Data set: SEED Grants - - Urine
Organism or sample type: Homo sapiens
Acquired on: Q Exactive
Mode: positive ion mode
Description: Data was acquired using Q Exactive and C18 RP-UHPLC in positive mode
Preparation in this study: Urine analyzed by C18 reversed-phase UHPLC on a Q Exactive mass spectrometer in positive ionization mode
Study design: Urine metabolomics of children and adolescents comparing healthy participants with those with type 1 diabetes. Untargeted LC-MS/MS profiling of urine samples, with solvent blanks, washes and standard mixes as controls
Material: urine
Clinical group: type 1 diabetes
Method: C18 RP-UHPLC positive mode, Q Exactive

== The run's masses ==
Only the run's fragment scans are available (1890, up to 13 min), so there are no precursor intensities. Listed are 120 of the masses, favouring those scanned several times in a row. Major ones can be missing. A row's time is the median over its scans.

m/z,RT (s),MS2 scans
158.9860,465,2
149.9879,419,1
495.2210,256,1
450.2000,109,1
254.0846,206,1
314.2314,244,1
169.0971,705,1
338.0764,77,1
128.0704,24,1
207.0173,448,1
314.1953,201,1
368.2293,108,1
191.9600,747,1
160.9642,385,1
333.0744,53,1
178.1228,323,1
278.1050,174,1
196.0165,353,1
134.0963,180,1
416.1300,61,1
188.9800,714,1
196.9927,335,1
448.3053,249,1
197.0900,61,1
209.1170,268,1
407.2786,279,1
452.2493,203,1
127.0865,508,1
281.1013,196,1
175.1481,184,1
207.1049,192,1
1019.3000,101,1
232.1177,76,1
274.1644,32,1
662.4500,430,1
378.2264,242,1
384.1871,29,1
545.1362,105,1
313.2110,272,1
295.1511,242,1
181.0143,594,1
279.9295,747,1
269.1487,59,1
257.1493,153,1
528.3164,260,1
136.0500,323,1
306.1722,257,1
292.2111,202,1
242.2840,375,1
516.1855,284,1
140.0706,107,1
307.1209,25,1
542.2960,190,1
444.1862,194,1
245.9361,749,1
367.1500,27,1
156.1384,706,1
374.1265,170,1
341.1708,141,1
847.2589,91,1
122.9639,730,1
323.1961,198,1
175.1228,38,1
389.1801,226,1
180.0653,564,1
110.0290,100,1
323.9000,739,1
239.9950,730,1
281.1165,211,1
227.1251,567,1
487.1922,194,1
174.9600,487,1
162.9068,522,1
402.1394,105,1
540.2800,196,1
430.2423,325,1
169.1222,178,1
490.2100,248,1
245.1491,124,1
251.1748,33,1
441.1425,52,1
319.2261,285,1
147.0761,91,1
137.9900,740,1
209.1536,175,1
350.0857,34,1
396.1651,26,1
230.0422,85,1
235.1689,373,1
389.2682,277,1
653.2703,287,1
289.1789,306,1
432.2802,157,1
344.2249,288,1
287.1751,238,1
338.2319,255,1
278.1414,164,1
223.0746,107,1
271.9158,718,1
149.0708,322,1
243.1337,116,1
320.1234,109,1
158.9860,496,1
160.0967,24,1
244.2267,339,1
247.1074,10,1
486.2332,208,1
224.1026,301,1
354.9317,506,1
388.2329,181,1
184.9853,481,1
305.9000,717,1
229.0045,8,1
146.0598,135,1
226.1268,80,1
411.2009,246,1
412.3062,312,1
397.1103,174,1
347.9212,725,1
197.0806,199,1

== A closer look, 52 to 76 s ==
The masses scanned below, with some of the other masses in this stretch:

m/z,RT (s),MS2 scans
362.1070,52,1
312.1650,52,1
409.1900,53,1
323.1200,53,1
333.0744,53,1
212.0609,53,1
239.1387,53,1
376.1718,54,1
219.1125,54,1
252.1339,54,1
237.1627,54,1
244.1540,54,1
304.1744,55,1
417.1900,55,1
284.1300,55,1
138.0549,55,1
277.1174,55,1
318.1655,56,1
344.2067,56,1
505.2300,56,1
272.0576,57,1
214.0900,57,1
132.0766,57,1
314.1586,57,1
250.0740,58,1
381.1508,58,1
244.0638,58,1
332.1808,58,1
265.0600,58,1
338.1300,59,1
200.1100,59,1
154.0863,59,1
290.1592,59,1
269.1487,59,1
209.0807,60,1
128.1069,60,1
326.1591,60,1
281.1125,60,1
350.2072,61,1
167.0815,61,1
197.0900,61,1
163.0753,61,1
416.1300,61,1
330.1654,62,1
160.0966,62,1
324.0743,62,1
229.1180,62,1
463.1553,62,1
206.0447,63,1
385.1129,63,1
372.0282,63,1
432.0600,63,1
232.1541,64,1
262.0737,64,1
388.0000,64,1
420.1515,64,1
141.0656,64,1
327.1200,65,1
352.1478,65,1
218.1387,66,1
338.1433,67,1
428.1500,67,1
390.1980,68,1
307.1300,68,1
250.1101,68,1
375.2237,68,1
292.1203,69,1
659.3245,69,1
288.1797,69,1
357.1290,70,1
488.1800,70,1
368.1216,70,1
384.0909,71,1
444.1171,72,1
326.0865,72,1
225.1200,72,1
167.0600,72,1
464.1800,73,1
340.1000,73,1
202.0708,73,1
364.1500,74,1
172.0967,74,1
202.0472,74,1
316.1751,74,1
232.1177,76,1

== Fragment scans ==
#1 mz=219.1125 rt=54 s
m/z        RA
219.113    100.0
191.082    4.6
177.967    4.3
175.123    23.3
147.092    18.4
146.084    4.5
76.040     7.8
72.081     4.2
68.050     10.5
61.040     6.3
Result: The ion is C12H15N2O2+. Confidence 0.96.
Assigned peaks: 68.050: C4H6N+; 72.081: C4H10N+; 76.040: C2H6NO2+; 146.084: C9H10N2+•; 147.092: C9H11N2+ (loss of C3H4O2); 175.123: C11H15N2+ (loss of CO2); 191.082: C10H11N2O2+ (loss of C2H4); 219.113: C12H15N2O2+ precursor

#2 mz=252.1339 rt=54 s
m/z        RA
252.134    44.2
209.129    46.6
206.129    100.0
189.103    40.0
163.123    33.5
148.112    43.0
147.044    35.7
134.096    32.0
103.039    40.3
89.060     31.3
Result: C12H18N3O3+; most likely C12H17N3O3 as [M+H]+. No structure assigned. Confidence 0.95.
Assigned peaks: 103.039: C4H7O3+; 134.096: C9H12N+; 147.044: C9H7O2+; 148.112: C10H14N+; 163.123: C10H15N2+ (loss of C2H3NO3); 189.103: C11H13N2O+ (loss of CH5NO2); 206.129: C11H16N3O+ (loss of CH2O2); 209.129: C11H17N2O2+ (loss of HNCO); 252.134: C12H18N3O3+ precursor

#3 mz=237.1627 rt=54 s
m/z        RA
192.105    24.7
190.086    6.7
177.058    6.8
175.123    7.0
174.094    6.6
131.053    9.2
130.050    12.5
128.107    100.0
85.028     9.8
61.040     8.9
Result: Neutral losses: C2H7N to 192.105. Ranked ion formulas (unconfirmed): C10H25N2O2S+ 0.16.

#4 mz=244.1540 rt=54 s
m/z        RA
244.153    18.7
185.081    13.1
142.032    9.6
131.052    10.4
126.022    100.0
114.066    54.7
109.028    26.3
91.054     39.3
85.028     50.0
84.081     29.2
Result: Level 3: CAR 5:1 | C12H21NO4 | [M+H]+.
Assigned peaks: 84.081: C5H10N+; 85.028: C4H5O2+; 91.054: C7H7+; 109.028: C6H5O2+; 185.081: C9H13O4+ (loss of C3H9N); 244.153: C12H22NO4+ precursor

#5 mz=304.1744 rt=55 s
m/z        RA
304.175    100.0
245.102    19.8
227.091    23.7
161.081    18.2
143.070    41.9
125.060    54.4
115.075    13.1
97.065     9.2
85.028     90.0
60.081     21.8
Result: [M+H]+ of CAR 7:1;O2, C14H25NO6 (rule-based lipid annotation). The places of the oxygens and of any double bond are not determined.
Assigned peaks: 60.081: C3H10N+; 85.028: C4H5O2+; 97.065: C6H9O+; 115.075: C6H11O2+; 125.060: C7H9O2+; 143.070: C7H11O3+; 161.081: C7H13O4+; 227.091: C11H15O5+; 245.102: C11H17O6+ (loss of C3H9N); 304.175: C14H26NO6+ precursor

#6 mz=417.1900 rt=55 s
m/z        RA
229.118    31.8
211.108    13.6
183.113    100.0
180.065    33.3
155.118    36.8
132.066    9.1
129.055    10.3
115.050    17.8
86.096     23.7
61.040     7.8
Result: Small ions: 155.118 C8H15N2O+, 132.066 C5H10NO3+, 129.055 C6H9O3+, 115.050 C4H7N2O2+, 86.096 C5H12N+.

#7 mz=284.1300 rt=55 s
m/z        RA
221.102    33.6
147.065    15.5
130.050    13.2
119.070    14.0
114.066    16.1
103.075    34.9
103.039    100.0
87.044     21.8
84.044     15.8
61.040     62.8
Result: Small ions: 130.050 C5H8NO3+, 119.070 C5H11O3+, 103.075 C5H11O2+, 103.039 C4H7O3+, 87.044 C4H7O2+, 84.044 C4H6NO+.

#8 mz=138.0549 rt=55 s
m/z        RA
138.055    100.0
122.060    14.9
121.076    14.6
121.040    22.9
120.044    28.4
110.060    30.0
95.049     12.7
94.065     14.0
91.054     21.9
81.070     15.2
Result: The ion is C7H8NO2+.

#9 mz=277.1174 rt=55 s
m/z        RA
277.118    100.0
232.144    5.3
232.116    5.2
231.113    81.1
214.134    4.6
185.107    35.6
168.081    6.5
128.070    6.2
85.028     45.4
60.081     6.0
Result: Level 4: C14H16N2O4 | [M+H]+.
Assigned peaks: 60.081: C3H10N+; 85.028: C4H5O2+; 128.070: C6H10NO2+; 168.081: C12H10N+; 185.107: C12H13N2+ (loss of C2H4O4); 231.113: C13H15N2O2+ (loss of CH2O2); 277.118: C14H17N2O4+ precursor

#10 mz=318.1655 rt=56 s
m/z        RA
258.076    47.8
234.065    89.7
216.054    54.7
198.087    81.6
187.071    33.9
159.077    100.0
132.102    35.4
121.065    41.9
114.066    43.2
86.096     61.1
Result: C13H24N3O6+; most likely C13H23N3O6 as [M+H]+. No structure assigned. Confidence 0.95.
Assigned peaks: 86.096: C5H12N+; 114.066: C4H8N3O+; 121.065: C8H9O+; 132.102: C6H14NO2+; 159.077: C6H11N2O3+; 187.071: C7H11N2O4+; 198.087: C8H12N3O3+

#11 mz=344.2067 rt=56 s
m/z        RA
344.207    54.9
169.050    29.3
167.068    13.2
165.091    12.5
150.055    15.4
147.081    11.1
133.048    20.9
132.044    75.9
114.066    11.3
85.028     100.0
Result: acylcarnitine; CAR 10:2;O2; C17H29NO6; [M+H]+.
Assigned peaks: 85.028: C4H5O2+; 132.044: C8H6NO+; 147.081: C10H11O+; 150.055: C8H8NO2+; 165.091: C10H13O2+; 169.050: C8H9O4+; 344.207: C17H30NO6+ precursor

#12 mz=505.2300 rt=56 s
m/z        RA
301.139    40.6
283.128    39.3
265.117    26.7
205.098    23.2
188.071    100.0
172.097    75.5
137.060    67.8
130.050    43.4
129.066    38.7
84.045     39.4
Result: C24H33N4O8+; most likely C24H32N4O8 as [M+H]+. No structure assigned. Confidence 0.96. Class: Carboxylic acids and derivatives.
Assigned peaks: 84.045: C4H6NO+; 129.066: C5H9N2O2+; 130.050: C5H8NO3+; 137.060: C8H9O2+; 172.097: C8H14NO3+; 188.071: C11H10NO2+; 205.098: C11H13N2O2+; 265.117: C13H17N2O4+; 283.128: C13H19N2O5+; 301.139: C13H21N2O6+

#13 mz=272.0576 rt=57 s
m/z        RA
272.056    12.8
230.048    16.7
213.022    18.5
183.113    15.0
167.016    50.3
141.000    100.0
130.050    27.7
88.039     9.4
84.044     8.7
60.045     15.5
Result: Tentative composition C9H15NNaO5S+. This scan alone may not settle the call. Confidence 0.71.
Assigned peaks: 60.045: C2H6NO+; 84.044: C4H6NO+; 88.039: C3H6NO2+; 130.050: C5H8NO3+; 141.000: C6H5O2S+; 167.016: C8H7O2S+; 213.022: C9H9O4S+; 230.048: C9H12NO4S+; 272.056: C9H15NNaO5S+ precursor

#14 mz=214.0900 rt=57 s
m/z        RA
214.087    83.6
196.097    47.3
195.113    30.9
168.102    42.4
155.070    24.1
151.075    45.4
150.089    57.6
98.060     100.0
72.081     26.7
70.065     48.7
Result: Small ions: 72.081 C4H10N+, 70.065 C4H8N+.

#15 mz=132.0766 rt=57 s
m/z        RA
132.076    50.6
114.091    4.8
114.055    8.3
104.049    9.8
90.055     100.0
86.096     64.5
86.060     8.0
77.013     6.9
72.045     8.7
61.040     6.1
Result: Likely Creatine, CN(CC(=O)O)C(=N)N or a close isomer (C4H9N3O2, [M+H]+). Confidence 0.88.
Assigned peaks: 72.045: C3H6NO+ (loss of CH4N2O); 90.055: C3H8NO2+ (loss of CH2N2); 132.076: C4H10N3O2+ precursor
Candidates for C4H9N3O2 [M+H]+, with the chance of each: Creatine, CN(CC(=O)O)C(=N)N: 0.45; none of these: 0.55

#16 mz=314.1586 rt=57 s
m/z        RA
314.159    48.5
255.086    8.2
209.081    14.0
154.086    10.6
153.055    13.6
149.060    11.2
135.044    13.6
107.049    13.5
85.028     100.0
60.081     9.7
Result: C15H24NO6+; most likely C15H23NO6 as [M+H]+. No structure assigned. Confidence 0.92.
Assigned peaks: 60.081: C3H10N+; 85.028: C4H5O2+; 107.049: C7H7O+; 135.044: C8H7O2+; 149.060: C9H9O2+; 153.055: C8H9O3+; 154.086: C8H12NO2+; 209.081: C11H13O4+; 255.086: C12H15O6+ (loss of C3H9N); 314.159: C15H24NO6+ precursor

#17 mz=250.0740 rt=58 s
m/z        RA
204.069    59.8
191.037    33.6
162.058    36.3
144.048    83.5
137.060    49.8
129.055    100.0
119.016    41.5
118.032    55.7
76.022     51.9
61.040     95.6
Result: C9H16NO5S+; most likely C9H15NO5S as [M+H]+. No structure assigned. Confidence 0.99.
Assigned peaks: 76.022: C2H6NS+; 118.032: C4H8NOS+; 119.016: C4H7O2S+; 129.055: C6H9O3+; 137.060: C8H9O2+; 144.048: C6H10NOS+; 162.058: C6H12NO2S+ (loss of C3H4O3); 191.037: C7H11O4S+ (loss of C2H5NO); 204.069: C8H14NO3S+ (loss of CH2O2)
Candidates for C9H15NO5S [M+H]+, with the chance of each: CC(=O)NC(CSCC(C)C(=O)O)C(=O)O: 0.16; 3-[(2R)-2-acetamido-2-carboxyethyl]sulfanylbutanoic acid, CC(=O)NC(CSC(C)CC(=O)O)C(=O)O: 0.10; none of these: 0.74

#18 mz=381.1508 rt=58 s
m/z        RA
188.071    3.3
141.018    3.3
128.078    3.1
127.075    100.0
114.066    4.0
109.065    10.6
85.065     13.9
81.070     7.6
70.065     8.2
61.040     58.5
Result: Small ions: 127.075 C7H11O2+, 109.065 C7H9O+, 85.065 C5H9O+, 81.070 C6H9+, 70.065 C4H8N+. Ranked ion formulas (unconfirmed): C15H29N2O5S2+ 0.23.

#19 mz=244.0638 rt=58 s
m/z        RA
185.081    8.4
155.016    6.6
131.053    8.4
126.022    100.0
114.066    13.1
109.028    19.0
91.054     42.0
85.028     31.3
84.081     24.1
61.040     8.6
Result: Tentatively phenylacetyltaurine, O=C(Cc1ccccc1)NCCS(=O)(=O)O (C10H13NO4S, [M+H]+). Confidence 0.57.
Assigned peaks: 84.081: C5H10N+; 85.028: C4H5O2+; 91.054: C7H7+; 109.028: C6H5O2+; 126.022: C2H8NO3S+; 131.053: C6H11OS+; 155.016: C7H7O2S+ (loss of C3H7NO2); 185.081: C9H13O4+ (loss of CHNS)
Candidates for C10H13NO4S [M+H]+, with the chance of each: phenylacetyltaurine, O=C(Cc1ccccc1)NCCS(=O)(=O)O: 0.57; none of these: 0.43

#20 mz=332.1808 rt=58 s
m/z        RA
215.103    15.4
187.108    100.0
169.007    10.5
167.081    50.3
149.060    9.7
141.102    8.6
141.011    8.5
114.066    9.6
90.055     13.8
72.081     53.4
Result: [M+H]+ of C14H25N3O6; a weak lead is Asp-Val-Val, CC(C)C(NC(=O)C(NC(=O)C(N)CC(=O)O)C(C)C)C(=O)O or something close to it. Confidence 0.51.
Assigned peaks: 72.081: C4H10N+; 90.055: C3H8NO2+; 114.066: C4H8N3O+; 141.102: C7H13N2O+; 149.060: C9H9O2+; 167.081: C8H11N2O2+; 187.108: C8H15N2O3+; 215.103: C9H15N2O4+
Candidates for C14H25N3O6 [M+H]+, with the chance of each: Asp-Val-Val, CC(C)C(NC(=O)C(NC(=O)C(N)CC(=O)O)C(C)C)C(=O)O: 0.16; Val-Asp-Val, CC(C)C(N)C(=O)NC(CC(=O)O)C(=O)NC(C(=O)O)C(C)C: 0.03; none of these: 0.81

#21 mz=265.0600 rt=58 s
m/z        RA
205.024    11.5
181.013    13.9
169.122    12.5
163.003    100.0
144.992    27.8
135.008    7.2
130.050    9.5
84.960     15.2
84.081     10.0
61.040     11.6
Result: Small ions: 130.050 C5H8NO3+, 84.081 C5H10N+.

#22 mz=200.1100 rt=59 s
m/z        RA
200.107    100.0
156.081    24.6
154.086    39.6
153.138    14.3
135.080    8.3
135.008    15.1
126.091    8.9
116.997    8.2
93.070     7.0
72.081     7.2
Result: Small ions: 126.091 C7H12NO+, 93.070 C7H9+, 72.081 C4H10N+.

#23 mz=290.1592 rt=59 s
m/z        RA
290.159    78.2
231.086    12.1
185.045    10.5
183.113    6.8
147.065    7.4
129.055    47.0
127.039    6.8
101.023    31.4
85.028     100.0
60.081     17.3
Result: acylcarnitine; CAR 6:1;O2; C13H23NO6; [M+H]+.
Assigned peaks: 60.081: C3H10N+; 85.028: C4H5O2+; 101.023: C4H5O3+; 127.039: C6H7O3+; 129.055: C6H9O3+; 147.065: C6H11O4+; 231.086: C10H15O6+ (loss of C3H9N); 290.159: C13H24NO6+ precursor

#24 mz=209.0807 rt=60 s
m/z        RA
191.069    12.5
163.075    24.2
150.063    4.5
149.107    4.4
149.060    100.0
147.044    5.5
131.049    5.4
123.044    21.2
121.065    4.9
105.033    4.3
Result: The ion is C11H13O4+. Confidence 1.00.
Assigned peaks: 105.033: C7H5O+; 121.065: C8H9O+ (loss of C3H4O3); 123.044: C7H7O2+ (loss of C4H6O2); 131.049: C9H7O+ (loss of C2H6O3); 147.044: C9H7O2+ (loss of C2H6O2); 149.060: C9H9O2+ (loss of C2H4O2); 163.075: C10H11O2+ (loss of CH2O2)

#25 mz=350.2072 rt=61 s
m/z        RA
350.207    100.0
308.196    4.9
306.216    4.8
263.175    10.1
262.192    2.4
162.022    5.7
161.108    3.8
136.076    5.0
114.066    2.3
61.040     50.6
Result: Tentative composition C18H28N3O4+. Confidence 0.57.
Assigned peaks: 114.066: C4H8N3O+; 136.076: C8H10NO+; 161.108: C10H13N2+; 262.192: C15H24N3O+ (loss of C3H4O3); 263.175: C15H23N2O2+ (loss of C3H5NO2); 306.216: C17H28N3O2+ (loss of CO2); 308.196: C16H26N3O3+ (loss of C2H2O); 350.207: C18H28N3O4+ precursor

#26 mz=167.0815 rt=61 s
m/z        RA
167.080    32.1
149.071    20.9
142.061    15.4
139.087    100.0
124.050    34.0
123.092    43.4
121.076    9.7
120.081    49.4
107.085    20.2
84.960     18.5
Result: The ion is C8H11N2O2+. Confidence 1.00.
Assigned peaks: 121.076: C7H9N2+ (loss of CH2O2); 123.092: C7H11N2+ (loss of CO2); 139.087: C7H11N2O+ (loss of CO); 149.071: C8H9N2O+ (loss of H2O); 167.080: C8H11N2O2+ precursor

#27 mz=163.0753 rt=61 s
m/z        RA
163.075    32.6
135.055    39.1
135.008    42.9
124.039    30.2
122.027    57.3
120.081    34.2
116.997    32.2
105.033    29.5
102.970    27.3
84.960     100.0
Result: Not annotated.

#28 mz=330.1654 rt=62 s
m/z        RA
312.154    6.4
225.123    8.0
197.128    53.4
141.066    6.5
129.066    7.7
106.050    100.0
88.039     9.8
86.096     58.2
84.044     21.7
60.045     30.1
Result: The ion is C14H24N3O6+. Confidence 1.00. Class: Carboxylic acids and derivatives.
Assigned peaks: 60.045: C2H6NO+; 84.044: C4H6NO+; 86.096: C5H12N+; 88.039: C3H6NO2+; 106.050: C3H8NO3+; 129.066: C5H9N2O2+; 141.066: C6H9N2O2+; 197.128: C10H17N2O2+; 225.123: C11H17N2O3+; 312.154: C14H22N3O5+ (loss of H2O)
Candidates, with the chance of each: Glu-Leu-Ser, CC(C)CC(NC(=O)C(N)CCC(=O)O)C(=O)NC(CO)C(=O)O as [M+H-H2O]+: 0.12; CC(C)CC(NC(=O)C1CCC(=O)N1)C(=O)NC(CO)C(=O)O as [M+H]+ (in silico): 0.07; Glu-Ile-Ser, CCC(C)C(NC(=O)C(N)CCC(=O)O)C(=O)NC(CO)C(=O)O as [M+H-H2O]+: 0.04; none of these: 0.77

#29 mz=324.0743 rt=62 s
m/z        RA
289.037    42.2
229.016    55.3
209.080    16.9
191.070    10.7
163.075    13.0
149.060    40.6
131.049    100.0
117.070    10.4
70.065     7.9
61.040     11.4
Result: C11H18NO8S+; most likely C11H14O8S as [M+NH4]+. No structure assigned. Confidence 0.93.
Assigned peaks: 117.070: C9H9+; 131.049: C9H7O+; 149.060: C9H9O2+; 163.075: C10H11O2+; 229.016: C9H9O5S+; 289.037: C11H13O7S+ (loss of H2O + NH3)
Candidates for C11H14O8S [M+NH4]+, with the chance of each: 4-hydroxy-5-(4-hydroxy-3-sulfooxyphenyl)pentanoic acid, O=C(O)CCC(O)Cc1ccc(O)c(OS(=O)(=O)O)c1: 0.25; 4-Hydroxy-5-(3',4'-dihydroxyphenyl)-valeric acid 4'-sulfate, O=C(O)CCC(O)Cc1ccc(OS(=O)(=O)O)c(O)c1: 0.07; 4-hydroxy-5-(dihydroxyphenyl)-valeric acid-O-sulphate, O=C(CCC(O)Cc1ccc(O)c(O)c1)OS(=O)(=O)O: 0.03; none of these: 0.65

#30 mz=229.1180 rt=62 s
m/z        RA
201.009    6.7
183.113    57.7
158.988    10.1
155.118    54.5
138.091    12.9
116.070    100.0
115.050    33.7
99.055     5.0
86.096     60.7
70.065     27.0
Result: C10H17N2O4+; most likely C10H16N2O4 as [M+H]+. No structure assigned. Confidence 0.95.
Assigned peaks: 70.065: C4H8N+; 86.096: C5H12N+; 99.055: C4H7N2O+; 115.050: C4H7N2O2+; 116.070: C5H10NO2+; 138.091: C8H12NO+ (loss of C2H5NO3); 155.118: C8H15N2O+ (loss of C2H2O3); 183.113: C9H15N2O2+ (loss of CH2O2)

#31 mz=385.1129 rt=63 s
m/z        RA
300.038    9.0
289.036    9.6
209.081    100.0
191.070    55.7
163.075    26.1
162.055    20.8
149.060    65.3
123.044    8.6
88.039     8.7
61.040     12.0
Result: The ion is C17H21O10+. Confidence 0.99.
Assigned peaks: 123.044: C7H7O2+; 149.060: C9H9O2+; 163.075: C10H11O2+; 191.070: C11H11O3+; 209.081: C11H13O4+

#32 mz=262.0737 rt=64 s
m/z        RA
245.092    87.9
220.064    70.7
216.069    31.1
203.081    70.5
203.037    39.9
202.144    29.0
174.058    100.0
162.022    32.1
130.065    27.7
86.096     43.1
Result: C10H16NO5S+; most likely C10H15NO5S as [M+H]+. No structure assigned. Confidence 0.71. Class: Carboxylic acids and derivatives.
Assigned peaks: 86.096: C5H12N+; 130.065: C9H8N+; 162.022: C5H8NO3S+; 174.058: C7H12NO2S+ (loss of C3H4O3); 203.037: C8H11O4S+ (loss of C2H5NO); 216.069: C9H14NO3S+ (loss of CH2O2); 220.064: C8H14NO4S+ (loss of C2H2O)

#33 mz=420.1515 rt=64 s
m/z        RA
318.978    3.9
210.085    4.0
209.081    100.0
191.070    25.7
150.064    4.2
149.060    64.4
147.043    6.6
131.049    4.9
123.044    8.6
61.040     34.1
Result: C17H26NO11+; most likely C17H22O11 as [M+NH4]+. No structure assigned. Confidence 0.95.
Assigned peaks: 123.044: C7H7O2+; 131.049: C9H7O+; 147.043: C9H7O2+; 149.060: C9H9O2+; 191.070: C11H11O3+; 209.081: C11H13O4+
Candidates for C17H22O11 [M+NH4]+, with the chance of each: O=C(CCC(O)Cc1ccc(O)c(O)c1)OC1OC(C(=O)O)C(O)C(O)C1O: 0.18; O=C(CCC(O)Cc1cc(O)cc(O)c1)OC1OC(C(=O)O)C(O)C(O)C1O: 0.04; none of these: 0.78

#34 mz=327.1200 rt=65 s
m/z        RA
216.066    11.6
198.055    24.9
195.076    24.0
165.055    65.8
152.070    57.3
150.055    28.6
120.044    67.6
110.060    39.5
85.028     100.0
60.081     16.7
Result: C14H19N2O7+; most likely C14H18N2O7 as [M+H]+. No structure assigned. Confidence 0.93.
Assigned peaks: 60.081: C3H10N+; 85.028: C4H5O2+; 110.060: C6H8NO+; 120.044: C7H6NO+; 150.055: C8H8NO2+; 152.070: C8H10NO2+; 165.055: C9H9O3+; 195.076: C9H11N2O3+; 198.055: C12H8NO2+; 216.066: C12H10NO3+

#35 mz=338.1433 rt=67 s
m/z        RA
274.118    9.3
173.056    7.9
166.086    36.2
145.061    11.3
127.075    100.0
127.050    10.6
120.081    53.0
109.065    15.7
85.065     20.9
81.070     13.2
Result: The ion is C13H24NO9+. Confidence 0.95.
Assigned peaks: 81.070: C6H9+; 85.065: C5H9O+; 109.065: C7H9O+; 127.075: C7H11O2+; 166.086: C9H12NO2+

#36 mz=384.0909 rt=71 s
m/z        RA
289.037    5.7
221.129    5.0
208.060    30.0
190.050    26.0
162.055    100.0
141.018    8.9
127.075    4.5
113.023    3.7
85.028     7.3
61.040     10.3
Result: C16H18NO10+; most likely C16H17NO10 as [M+H]+. No structure assigned. Confidence 0.97.
Assigned peaks: 85.028: C4H5O2+; 127.075: C7H11O2+; 141.018: C6H5O4+; 162.055: C9H8NO2+; 190.050: C10H8NO3+; 208.060: C10H10NO4+

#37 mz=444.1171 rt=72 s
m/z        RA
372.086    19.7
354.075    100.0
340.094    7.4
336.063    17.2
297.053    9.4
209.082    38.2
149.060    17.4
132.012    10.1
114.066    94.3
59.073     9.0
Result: Ranked ion formulas (unconfirmed): C17H23N3O9P+ 0.17.

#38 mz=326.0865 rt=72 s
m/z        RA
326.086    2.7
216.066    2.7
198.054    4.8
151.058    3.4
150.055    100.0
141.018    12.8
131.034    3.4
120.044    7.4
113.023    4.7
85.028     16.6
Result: The ion is C14H16NO8+. Confidence 1.00.
Assigned peaks: 85.028: C4H5O2+; 113.023: C5H5O3+; 120.044: C7H6NO+; 141.018: C6H5O4+; 150.055: C8H8NO2+; 198.054: C12H8NO2+; 326.086: C14H16NO8+ precursor

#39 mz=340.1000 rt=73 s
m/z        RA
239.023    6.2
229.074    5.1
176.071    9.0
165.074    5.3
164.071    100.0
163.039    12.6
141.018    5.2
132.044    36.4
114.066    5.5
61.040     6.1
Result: C15H18NO8+; most likely C15H17NO8 as [M+H]+. No structure assigned. Confidence 0.99.
Assigned peaks: 132.044: C8H6NO+; 141.018: C6H5O4+; 163.039: C9H7O3+; 164.071: C9H10NO2+; 176.071: C10H10NO2+

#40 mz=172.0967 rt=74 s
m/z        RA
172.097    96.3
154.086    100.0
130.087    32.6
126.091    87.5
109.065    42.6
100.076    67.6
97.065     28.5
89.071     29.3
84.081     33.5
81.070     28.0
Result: C8H14NO3+; most likely C8H13NO3 as [M+H]+. No structure assigned. Confidence 0.84.
Assigned peaks: 81.070: C6H9+ (loss of C2H5NO3); 84.081: C5H10N+ (loss of C3H4O3); 97.065: C6H9O+ (loss of C2H5NO2); 100.076: C5H10NO+ (loss of C3H4O2); 109.065: C7H9O+ (loss of CH5NO2); 126.091: C7H12NO+ (loss of CH2O2); 130.087: C6H12NO2+ (loss of C2H2O); 154.086: C8H12NO2+ (loss of H2O); 172.097: C8H14NO3+ precursor

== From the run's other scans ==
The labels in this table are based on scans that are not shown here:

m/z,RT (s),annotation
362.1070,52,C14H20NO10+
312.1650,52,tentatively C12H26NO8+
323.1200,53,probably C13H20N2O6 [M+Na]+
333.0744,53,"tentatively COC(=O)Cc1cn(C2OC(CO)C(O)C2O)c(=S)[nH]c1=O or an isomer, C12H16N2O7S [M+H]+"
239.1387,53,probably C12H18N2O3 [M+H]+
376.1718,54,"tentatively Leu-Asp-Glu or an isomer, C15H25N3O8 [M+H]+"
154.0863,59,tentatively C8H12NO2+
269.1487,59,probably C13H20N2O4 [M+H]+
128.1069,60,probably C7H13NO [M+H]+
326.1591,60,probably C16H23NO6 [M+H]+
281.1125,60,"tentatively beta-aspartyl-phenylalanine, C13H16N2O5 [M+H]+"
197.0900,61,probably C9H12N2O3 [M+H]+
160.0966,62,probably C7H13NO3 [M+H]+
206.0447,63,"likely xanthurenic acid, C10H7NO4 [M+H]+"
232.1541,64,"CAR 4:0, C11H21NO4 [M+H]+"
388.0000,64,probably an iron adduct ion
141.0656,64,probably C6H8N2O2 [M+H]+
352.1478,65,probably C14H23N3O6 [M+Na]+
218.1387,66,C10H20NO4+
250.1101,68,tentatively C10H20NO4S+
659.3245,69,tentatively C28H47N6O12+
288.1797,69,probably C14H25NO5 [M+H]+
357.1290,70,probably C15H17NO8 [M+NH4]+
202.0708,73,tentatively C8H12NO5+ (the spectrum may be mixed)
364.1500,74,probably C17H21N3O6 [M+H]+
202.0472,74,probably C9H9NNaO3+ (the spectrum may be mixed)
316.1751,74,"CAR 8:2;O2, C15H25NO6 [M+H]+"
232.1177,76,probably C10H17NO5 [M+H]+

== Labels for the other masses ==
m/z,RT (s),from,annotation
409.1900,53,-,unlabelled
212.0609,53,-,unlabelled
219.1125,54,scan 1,C12H15N2O2+
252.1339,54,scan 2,probably C12H17N3O3 [M+H]+
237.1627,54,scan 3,unlabelled
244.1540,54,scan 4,"CAR 5:1, C12H21NO4 [M+H]+"
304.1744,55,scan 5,"CAR 7:1;O2, C14H25NO6 [M+H]+"
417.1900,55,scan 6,unlabelled
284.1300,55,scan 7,unlabelled
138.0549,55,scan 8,probably C7H8NO2+
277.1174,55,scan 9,probably C14H16N2O4 [M+H]+
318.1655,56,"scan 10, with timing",probably [M+NH4]+ of the molecule that gives 323.1200 (C13H20N2O6)
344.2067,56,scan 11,"CAR 10:2;O2, C17H29NO6 [M+H]+"
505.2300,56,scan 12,probably C24H32N4O8 [M+H]+
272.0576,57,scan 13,tentatively C9H15NNaO5S+
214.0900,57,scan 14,unlabelled
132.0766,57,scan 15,"likely Creatine or an isomer, C4H9N3O2 [M+H]+"
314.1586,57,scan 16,probably C15H23NO6 [M+H]+
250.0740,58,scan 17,probably C9H15NO5S [M+H]+
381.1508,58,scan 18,unlabelled
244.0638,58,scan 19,"tentatively phenylacetyltaurine, C10H13NO4S [M+H]+"
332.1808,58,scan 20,"tentatively Asp-Val-Val or an isomer, C14H25N3O6 [M+H]+"
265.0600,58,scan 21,unlabelled
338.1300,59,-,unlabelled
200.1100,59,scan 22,unlabelled
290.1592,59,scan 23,"CAR 6:1;O2, C13H23NO6 [M+H]+"
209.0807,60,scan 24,C11H13O4+
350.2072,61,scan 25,tentatively C18H28N3O4+
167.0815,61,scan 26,C8H11N2O2+
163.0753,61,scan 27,unlabelled
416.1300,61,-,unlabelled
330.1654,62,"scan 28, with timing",probably [M+H]+ of the molecule that gives 352.1478 (C14H23N3O6)
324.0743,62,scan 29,probably C11H14O8S [M+NH4]+
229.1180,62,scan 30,probably C10H16N2O4 [M+H]+
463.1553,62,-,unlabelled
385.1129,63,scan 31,C17H21O10+
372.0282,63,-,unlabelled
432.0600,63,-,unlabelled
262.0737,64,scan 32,probably C10H15NO5S [M+H]+
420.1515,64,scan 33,probably C17H22O11 [M+NH4]+
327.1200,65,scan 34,probably C14H18N2O7 [M+H]+
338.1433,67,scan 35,C13H24NO9+
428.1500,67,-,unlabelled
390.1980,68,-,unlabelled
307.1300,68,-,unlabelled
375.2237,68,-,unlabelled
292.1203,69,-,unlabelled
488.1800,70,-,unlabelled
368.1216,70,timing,probably [M+K]+ of the molecule that gives 352.1478 (C14H23N3O6)
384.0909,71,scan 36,probably C16H17NO10 [M+H]+
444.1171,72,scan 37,unlabelled
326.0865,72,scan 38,C14H16NO8+
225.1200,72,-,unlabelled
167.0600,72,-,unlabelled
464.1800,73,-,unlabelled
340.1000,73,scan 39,probably C15H17NO8 [M+H]+
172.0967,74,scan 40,probably C8H13NO3 [M+H]+

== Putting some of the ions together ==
- At 53 s, 2 masses probably come from one molecule, C13H20N2O6: 323.1200 [M+Na]+ and 318.1655 [M+NH4]+.
- At 65 s, 3 masses probably come from one molecule, C14H23N3O6: 352.1478 [M+Na]+, 330.1654 [M+H]+ and 368.1216 [M+K]+.